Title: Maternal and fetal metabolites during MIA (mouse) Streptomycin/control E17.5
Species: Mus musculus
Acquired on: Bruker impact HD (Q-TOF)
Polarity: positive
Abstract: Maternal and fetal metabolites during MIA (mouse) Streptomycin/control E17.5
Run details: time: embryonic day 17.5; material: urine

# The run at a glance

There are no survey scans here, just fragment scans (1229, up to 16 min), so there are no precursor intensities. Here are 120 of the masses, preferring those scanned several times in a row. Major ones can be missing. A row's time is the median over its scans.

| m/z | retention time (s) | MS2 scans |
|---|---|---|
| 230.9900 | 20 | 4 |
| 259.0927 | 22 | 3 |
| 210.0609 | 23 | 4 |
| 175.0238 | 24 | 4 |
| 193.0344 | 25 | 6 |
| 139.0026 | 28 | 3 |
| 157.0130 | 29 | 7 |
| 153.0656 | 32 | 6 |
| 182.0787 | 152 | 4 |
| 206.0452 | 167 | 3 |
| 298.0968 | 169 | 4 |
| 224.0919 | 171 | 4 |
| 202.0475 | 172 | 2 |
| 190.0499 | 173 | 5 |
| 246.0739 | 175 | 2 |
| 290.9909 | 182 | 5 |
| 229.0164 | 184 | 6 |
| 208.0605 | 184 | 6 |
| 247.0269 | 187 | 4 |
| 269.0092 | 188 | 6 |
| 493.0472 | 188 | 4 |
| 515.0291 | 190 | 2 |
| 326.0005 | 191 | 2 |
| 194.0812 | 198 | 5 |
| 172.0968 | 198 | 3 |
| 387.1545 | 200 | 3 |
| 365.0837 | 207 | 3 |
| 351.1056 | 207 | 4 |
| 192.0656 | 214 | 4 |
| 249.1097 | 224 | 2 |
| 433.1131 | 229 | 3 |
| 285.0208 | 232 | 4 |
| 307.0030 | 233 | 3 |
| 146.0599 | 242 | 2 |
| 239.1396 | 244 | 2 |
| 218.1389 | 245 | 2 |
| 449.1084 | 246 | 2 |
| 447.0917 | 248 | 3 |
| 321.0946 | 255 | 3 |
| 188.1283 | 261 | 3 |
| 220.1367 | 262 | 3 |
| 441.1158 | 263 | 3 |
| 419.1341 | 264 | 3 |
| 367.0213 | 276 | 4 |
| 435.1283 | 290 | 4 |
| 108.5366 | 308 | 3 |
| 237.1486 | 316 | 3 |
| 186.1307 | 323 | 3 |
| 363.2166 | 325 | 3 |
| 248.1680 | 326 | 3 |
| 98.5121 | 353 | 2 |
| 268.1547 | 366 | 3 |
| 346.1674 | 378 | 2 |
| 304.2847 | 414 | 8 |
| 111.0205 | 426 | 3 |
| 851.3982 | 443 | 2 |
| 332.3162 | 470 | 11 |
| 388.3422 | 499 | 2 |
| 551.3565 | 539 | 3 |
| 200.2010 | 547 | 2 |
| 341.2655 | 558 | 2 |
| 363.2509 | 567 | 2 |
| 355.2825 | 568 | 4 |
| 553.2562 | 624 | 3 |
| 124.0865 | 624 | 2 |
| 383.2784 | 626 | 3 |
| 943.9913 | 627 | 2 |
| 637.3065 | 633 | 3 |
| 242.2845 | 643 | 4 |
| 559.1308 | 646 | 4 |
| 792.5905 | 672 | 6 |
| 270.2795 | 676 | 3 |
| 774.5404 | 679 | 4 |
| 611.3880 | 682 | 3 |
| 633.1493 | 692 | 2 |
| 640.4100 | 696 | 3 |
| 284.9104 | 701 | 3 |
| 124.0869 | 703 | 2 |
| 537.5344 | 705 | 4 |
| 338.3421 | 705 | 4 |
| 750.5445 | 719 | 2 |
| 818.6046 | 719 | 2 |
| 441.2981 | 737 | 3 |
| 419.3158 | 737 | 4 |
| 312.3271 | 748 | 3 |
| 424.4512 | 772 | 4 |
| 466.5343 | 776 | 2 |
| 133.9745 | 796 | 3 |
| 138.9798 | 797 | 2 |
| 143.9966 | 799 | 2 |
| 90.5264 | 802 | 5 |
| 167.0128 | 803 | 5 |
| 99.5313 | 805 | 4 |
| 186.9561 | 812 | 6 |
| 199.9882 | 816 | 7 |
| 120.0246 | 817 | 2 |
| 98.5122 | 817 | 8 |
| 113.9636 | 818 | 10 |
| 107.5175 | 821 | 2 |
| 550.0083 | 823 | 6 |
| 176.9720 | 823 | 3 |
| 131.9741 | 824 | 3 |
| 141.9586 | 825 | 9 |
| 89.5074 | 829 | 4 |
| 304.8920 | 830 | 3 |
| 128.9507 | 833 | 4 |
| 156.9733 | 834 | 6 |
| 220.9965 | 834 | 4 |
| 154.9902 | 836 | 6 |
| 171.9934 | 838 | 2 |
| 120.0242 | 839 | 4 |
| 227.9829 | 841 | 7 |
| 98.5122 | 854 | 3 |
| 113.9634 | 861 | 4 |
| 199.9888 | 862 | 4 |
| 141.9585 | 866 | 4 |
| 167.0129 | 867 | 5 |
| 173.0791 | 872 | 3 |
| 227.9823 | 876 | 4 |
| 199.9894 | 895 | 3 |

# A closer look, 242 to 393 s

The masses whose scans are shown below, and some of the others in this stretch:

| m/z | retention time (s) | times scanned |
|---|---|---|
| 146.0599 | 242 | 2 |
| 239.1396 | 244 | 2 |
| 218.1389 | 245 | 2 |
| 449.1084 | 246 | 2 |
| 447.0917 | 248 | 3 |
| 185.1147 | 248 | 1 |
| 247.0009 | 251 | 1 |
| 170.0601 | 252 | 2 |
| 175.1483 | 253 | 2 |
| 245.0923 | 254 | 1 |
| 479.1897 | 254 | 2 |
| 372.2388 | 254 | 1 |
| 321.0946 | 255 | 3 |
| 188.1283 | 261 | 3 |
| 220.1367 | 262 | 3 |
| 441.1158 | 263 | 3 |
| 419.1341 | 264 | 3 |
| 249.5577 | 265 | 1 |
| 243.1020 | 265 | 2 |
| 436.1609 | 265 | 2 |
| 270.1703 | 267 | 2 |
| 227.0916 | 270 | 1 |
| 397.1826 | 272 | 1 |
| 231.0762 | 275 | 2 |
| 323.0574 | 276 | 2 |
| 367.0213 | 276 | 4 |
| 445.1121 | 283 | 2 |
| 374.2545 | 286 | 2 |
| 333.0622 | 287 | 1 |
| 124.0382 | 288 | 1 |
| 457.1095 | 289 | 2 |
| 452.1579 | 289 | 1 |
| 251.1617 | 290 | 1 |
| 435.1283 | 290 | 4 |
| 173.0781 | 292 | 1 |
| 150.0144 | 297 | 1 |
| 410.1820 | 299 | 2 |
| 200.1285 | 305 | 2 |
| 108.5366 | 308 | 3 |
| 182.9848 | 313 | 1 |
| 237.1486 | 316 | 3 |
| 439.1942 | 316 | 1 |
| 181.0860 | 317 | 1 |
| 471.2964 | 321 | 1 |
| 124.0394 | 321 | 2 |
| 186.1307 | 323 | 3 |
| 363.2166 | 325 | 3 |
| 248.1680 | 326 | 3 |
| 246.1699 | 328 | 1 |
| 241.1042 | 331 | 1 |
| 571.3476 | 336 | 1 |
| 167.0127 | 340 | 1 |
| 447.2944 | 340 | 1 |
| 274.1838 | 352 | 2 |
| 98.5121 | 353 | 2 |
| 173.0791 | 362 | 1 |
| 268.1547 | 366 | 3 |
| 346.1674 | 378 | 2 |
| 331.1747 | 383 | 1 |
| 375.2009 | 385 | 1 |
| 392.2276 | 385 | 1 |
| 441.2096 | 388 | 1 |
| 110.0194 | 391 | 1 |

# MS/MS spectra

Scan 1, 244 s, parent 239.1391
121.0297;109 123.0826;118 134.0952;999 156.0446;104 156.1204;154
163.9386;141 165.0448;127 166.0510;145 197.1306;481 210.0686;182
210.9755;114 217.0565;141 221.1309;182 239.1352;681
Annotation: Ranked ion formulas (unconfirmed): C10H24O4P+, score 0.20.

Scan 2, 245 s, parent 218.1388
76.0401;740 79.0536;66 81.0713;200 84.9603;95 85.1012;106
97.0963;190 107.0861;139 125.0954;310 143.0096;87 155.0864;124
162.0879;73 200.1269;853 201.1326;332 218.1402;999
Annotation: Best ion formula, uncertain: C10H20NO4+. This spectrum alone may not be enough to confirm it.

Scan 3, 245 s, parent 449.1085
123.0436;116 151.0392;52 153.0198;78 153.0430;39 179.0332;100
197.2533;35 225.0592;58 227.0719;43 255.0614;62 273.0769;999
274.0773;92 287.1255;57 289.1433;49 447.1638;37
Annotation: Ion formula C21H21O11+; adduct and structure open. Estimated probability 0.91.
Annotated peaks:
  123.0436 C7H7O2+
  151.0392 C8H7O3+
  153.0198 C7H5O4+
  179.0332 C9H7O4+
  225.0592 C7H13O8+
  227.0719 C14H11O3+
  273.0769 C15H13O5+ (loss of C6H8O6)

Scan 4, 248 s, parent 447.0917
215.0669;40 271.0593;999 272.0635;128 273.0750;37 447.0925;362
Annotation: Ion formula C21H19O11+; adduct and structure open. This scan alone may not settle the call. Estimated probability 0.97.
Annotated peaks:
  271.0593 C15H11O5+ (loss of C6H8O6)
  447.0925 C21H19O11+ (precursor)

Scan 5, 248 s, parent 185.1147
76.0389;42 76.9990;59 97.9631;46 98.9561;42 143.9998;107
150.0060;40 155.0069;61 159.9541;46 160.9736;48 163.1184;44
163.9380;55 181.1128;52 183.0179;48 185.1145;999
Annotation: Not annotated.

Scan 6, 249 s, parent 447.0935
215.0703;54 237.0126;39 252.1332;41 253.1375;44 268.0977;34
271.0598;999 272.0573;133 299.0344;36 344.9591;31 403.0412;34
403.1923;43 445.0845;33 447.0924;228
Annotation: Ion formula C21H19O11+; adduct and structure open. Estimated probability 0.99. Likely class: Flavonoids.
Annotated peaks:
  215.0703 C13H11O3+
  271.0598 C15H11O5+ (loss of C6H8O6)
  447.0924 C21H19O11+ (precursor)

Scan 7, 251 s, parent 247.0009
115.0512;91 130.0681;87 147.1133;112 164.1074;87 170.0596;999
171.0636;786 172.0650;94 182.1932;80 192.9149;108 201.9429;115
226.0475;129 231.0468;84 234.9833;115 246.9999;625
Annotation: Mass differences fit C2H7N to 201.9429.

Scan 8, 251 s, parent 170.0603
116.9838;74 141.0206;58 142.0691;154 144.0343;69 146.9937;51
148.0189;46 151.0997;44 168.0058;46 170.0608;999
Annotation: Best ion formula, uncertain: C11H8NO+. This scan alone may not settle the call.

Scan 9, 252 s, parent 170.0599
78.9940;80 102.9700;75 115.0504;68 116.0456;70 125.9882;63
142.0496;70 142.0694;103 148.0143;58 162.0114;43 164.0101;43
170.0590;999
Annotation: Best ion formula, uncertain: C11H8NO+.

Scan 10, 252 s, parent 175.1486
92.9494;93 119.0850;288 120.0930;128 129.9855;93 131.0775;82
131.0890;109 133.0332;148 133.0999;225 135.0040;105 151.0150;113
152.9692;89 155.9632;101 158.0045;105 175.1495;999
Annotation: Best ion formula, uncertain: C13H19+.

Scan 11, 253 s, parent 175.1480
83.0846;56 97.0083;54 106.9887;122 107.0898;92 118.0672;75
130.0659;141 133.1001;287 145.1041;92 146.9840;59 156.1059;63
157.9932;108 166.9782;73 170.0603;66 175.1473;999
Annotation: Mass differences fit C3H6 to 133.1001.

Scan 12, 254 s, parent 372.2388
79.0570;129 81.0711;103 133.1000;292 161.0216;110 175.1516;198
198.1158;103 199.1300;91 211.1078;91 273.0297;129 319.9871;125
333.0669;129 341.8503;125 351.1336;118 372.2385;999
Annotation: No annotation.

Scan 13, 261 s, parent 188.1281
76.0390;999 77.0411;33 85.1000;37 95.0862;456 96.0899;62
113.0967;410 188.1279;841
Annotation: Ion C9H18NO3+, likely [M+H]+ of C9H17NO3; structure open. Estimated probability 0.98. Likely class: Carboxylic acids and derivatives.
Chance of each structure for C9H17NO3 [M+H]+:
  N-Heptanoylglycine, CCCCCCC(=O)NCC(=O)O (0.08)
  4-methylhexanoylglycine, CCC(C)CCC(=O)NCC(=O)O (0.03)
  other (0.89)
Annotated peaks:
  76.0390 C2H6NO2+ (loss of C7H12O)
  95.0862 C7H11+ (loss of C2H7NO3)
  113.0967 C7H13O+ (loss of C2H5NO2)
  188.1279 C9H18NO3+ (precursor)

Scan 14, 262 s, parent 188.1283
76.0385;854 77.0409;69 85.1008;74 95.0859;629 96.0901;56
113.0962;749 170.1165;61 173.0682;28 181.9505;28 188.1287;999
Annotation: Ion C9H18NO3+, likely [M+H]+ of C9H17NO3; structure open. Estimated probability 0.98. Likely class: Carboxylic acids and derivatives.
Chance of each structure for C9H17NO3 [M+H]+:
  N-Heptanoylglycine, CCCCCCC(=O)NCC(=O)O (0.08)
  4-methylhexanoylglycine, CCC(C)CCC(=O)NCC(=O)O (0.03)
  other (0.89)
Annotated peaks:
  76.0385 C2H6NO2+ (loss of C7H12O)
  85.1008 C6H13+ (loss of C3H5NO3)
  95.0859 C7H11+ (loss of C2H7NO3)
  113.0962 C7H13O+ (loss of C2H5NO2)
  170.1165 C9H16NO2+ (loss of H2O)
  188.1287 C9H18NO3+ (precursor)

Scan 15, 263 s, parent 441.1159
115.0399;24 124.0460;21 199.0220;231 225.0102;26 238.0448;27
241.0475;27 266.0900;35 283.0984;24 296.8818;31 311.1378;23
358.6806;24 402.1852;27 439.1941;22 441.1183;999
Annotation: Ion formula C21H22NaO9+; adduct and structure open. Estimated probability 0.92.
Annotated peaks:
  115.0399 C5H7O3+
  199.0220 C6H8NaO6+
  241.0475 C12H10NaO4+
  283.0984 C17H15O4+ (loss of C4H7NaO5)
  441.1183 C21H22NaO9+ (precursor)

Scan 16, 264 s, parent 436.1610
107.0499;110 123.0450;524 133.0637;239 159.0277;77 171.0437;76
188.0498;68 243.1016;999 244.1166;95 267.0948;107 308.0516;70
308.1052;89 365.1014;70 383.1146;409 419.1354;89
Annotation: Ion C21H26NO9+, likely [M+NH4]+ of C21H22O9; structure open. Estimated probability 0.97.
Chance of each structure for C21H22O9 [M+NH4]+:
  Equol 7-O-glucuronide, O=C(O)C1OC(Oc2ccc3c(c2)OCC(c2ccc(O)cc2)C3)C(O)C(O)C1O (0.26)
  Equol 4'-O-glucuronide, O=C(O)C1OC(Oc2ccc(C3COc4cc(O)ccc4C3)cc2)C(O)C(O)C1O (0.05)
  other (0.69)
Annotated peaks:
  107.0499 C7H7O+
  123.0450 C7H7O2+
  171.0437 C11H7O2+
  243.1016 C15H15O3+ (loss of C6H11NO6)
  244.1166 C11H18NO5+ (loss of C10H8O4)
  365.1014 C21H17O6+
  383.1146 C21H19O7+ (loss of 2 H2O + NH3)
  419.1354 C21H23O9+ (loss of NH3)

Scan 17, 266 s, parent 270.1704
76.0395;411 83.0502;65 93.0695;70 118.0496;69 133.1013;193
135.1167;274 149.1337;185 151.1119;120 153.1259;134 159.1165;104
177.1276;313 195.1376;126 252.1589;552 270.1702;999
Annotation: Ion formula C14H24NO4+; adduct and structure open. Estimated probability 1.00. Likely class: Carboxylic acids and derivatives.
Chance of each structure for C14H23NO4 [M+H]+:
  CCCCCC1C(=O)CCC1CC(=O)NCC(=O)O (in silico) (0.12)
  other (0.88)
Annotated peaks:
  76.0395 C2H6NO2+ (loss of C12H18O2)
  83.0502 C5H7O+ (loss of C9H17NO3)
  93.0695 C7H9+ (loss of C7H15NO4)
  118.0496 C4H8NO3+ (loss of C10H16O)
  133.1013 C10H13+ (loss of C4H11NO4)
  135.1167 C10H15+ (loss of C4H9NO4)
  149.1337 C11H17+ (loss of C3H7NO4)
  151.1119 C10H15O+ (loss of C4H9NO3)
  159.1165 C12H15+
  177.1276 C12H17O+ (loss of C2H7NO3)
  195.1376 C12H19O2+ (loss of C2H5NO2)
  252.1589 C14H22NO3+ (loss of H2O)
  270.1702 C14H24NO4+ (precursor)

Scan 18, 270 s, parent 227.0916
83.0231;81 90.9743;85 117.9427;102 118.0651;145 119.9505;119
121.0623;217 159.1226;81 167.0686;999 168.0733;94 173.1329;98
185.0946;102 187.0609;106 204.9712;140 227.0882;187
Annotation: Best ion formula, uncertain: C11H15O5+. This spectrum alone may not be enough to confirm it.

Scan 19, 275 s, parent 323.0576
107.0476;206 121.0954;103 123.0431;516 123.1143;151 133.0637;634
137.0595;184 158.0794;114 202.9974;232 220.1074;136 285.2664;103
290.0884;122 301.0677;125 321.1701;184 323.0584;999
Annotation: Best ion formula, uncertain: C15H15O6S+. This scan alone may not settle the call.

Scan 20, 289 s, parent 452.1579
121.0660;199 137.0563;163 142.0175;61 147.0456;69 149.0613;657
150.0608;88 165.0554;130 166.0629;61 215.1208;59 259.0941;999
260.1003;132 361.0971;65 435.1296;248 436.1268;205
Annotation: Ion formula C21H26NO10+; adduct and structure open. Estimated probability 0.97.
Annotated peaks:
  121.0660 C8H9O+
  147.0456 C9H7O2+
  149.0613 C9H9O2+
  165.0554 C9H9O3+
  435.1296 C21H23O10+ (loss of NH3)
  436.1268 C20H22NO10+ (loss of CH4)

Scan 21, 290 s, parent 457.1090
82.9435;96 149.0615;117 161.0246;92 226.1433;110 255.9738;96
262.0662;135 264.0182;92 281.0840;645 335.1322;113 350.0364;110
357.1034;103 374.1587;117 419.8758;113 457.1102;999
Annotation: Best ion formula, uncertain: C21H22NaO10+. This scan alone may not settle the call.

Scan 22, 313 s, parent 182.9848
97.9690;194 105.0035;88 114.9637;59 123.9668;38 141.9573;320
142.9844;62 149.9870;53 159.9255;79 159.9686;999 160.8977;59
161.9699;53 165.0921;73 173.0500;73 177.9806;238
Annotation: Likely inorganic or metal-containing ion. Estimated probability 0.80.

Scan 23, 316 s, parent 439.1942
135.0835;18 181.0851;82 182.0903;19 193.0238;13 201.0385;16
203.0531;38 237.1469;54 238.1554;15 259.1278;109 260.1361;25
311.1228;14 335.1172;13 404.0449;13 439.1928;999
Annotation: Best ion formula, uncertain: C20H32NaO9+.

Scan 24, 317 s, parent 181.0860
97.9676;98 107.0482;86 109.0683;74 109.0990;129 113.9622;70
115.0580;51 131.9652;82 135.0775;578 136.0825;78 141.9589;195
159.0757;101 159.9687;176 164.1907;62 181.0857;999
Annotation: Ion C10H13O3+, likely [M+H]+ of C10H12O3; structure open.

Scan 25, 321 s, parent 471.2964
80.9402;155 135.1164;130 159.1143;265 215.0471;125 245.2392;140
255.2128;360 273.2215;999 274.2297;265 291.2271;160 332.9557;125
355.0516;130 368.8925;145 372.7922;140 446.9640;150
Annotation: Ion formula C25H43O8+; adduct and structure open. Some main peaks are unassigned, so the spectrum may be mixed.

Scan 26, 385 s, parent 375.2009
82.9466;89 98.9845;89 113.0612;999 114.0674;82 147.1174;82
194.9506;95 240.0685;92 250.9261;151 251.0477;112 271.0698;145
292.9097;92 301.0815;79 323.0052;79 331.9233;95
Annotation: Unknown.

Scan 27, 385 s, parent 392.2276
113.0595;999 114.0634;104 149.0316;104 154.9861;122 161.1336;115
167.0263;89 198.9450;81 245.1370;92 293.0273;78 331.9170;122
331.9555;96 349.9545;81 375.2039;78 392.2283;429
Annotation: Ranked ion formulas (unconfirmed): C18H34NO8+, score 0.60. If right, neutral C18H30O8, [M+NH4]+. Assuming C18H34NO8+: peaks explained: 375.2039 C18H31O8+, 245.1370 C12H21O5+, 161.1336 C12H17+, 113.0595 C6H9O2+.

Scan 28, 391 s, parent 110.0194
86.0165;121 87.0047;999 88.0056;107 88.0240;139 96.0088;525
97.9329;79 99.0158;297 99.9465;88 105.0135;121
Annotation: Likely inorganic or metal-containing ion. Estimated probability 0.81.

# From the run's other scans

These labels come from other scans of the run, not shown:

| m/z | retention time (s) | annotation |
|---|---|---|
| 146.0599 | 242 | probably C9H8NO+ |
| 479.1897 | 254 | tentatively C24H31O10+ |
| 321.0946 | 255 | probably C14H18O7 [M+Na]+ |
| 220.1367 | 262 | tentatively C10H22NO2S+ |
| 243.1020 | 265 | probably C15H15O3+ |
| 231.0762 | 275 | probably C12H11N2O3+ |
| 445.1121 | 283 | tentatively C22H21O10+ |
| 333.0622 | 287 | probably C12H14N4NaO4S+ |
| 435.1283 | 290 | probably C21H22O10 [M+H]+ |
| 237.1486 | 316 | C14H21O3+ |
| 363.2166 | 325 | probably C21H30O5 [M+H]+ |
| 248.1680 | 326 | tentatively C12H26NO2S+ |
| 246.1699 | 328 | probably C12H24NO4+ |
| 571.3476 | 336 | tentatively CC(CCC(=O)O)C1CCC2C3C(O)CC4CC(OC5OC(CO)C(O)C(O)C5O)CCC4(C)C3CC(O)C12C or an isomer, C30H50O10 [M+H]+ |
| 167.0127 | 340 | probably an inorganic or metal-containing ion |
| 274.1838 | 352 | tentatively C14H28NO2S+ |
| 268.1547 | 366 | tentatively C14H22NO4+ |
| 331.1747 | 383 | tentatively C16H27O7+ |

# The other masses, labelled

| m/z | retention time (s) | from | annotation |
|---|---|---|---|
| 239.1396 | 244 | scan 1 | unassigned |
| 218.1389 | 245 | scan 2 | tentatively C10H20NO4+ |
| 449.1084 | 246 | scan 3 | C21H21O11+ |
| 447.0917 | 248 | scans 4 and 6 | probably C21H19O11+ |
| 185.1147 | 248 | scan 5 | unassigned |
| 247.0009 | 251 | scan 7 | unassigned |
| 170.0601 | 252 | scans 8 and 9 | tentatively C11H8NO+ |
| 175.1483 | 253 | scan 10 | tentatively C13H19+ |
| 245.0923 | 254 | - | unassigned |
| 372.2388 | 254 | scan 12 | unassigned |
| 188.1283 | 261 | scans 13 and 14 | probably C9H17NO3 [M+H]+ |
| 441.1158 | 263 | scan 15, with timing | probably [M+Na]+ of the molecule that gives 436.1609 (C21H22O9) |
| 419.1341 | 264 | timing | probably [M+H]+ of the molecule that gives 436.1609 (C21H22O9) |
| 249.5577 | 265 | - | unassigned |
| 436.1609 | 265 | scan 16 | probably C21H22O9 [M+NH4]+ |
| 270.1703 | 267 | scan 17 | C14H24NO4+ |
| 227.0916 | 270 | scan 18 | tentatively C11H15O5+ |
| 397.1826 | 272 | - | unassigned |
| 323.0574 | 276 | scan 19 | tentatively C15H15O6S+ |
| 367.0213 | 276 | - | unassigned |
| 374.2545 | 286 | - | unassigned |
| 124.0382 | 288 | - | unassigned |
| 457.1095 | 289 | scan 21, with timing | probably [M+Na]+ of the molecule that gives 435.1283 (C21H22O10) |
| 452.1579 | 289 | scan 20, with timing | probably [M+NH4]+ of the molecule that gives 435.1283 (C21H22O10) |
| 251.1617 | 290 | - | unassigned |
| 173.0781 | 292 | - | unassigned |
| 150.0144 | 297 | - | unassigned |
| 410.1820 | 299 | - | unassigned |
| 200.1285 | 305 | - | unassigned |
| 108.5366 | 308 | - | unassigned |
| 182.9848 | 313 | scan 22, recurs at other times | probably an inorganic or metal-containing ion (perhaps background, or a peak's tail) |
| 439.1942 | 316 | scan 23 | tentatively C20H32NaO9+ |
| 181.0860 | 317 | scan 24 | probably C10H12O3 [M+H]+ |
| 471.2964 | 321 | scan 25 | probably C25H43O8+ (the spectrum may be mixed) |
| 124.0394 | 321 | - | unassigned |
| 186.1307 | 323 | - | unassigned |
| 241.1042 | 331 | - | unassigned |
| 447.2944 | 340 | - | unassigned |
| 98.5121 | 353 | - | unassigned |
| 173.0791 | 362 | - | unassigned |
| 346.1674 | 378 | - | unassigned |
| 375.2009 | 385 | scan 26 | unassigned |
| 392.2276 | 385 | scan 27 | unassigned |
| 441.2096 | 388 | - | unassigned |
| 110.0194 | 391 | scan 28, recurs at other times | probably an inorganic or metal-containing ion (perhaps background, or a peak's tail) |

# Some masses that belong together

- At 265 s, 3 masses probably come from one molecule, C21H22O9: 436.1609 [M+NH4]+, 419.1341 [M+H]+ and 441.1158 [M+Na]+.
- At 290 s, 3 masses probably come from one molecule, C21H22O10: 435.1283 [M+H]+, 457.1095 [M+Na]+ and 452.1579 [M+NH4]+.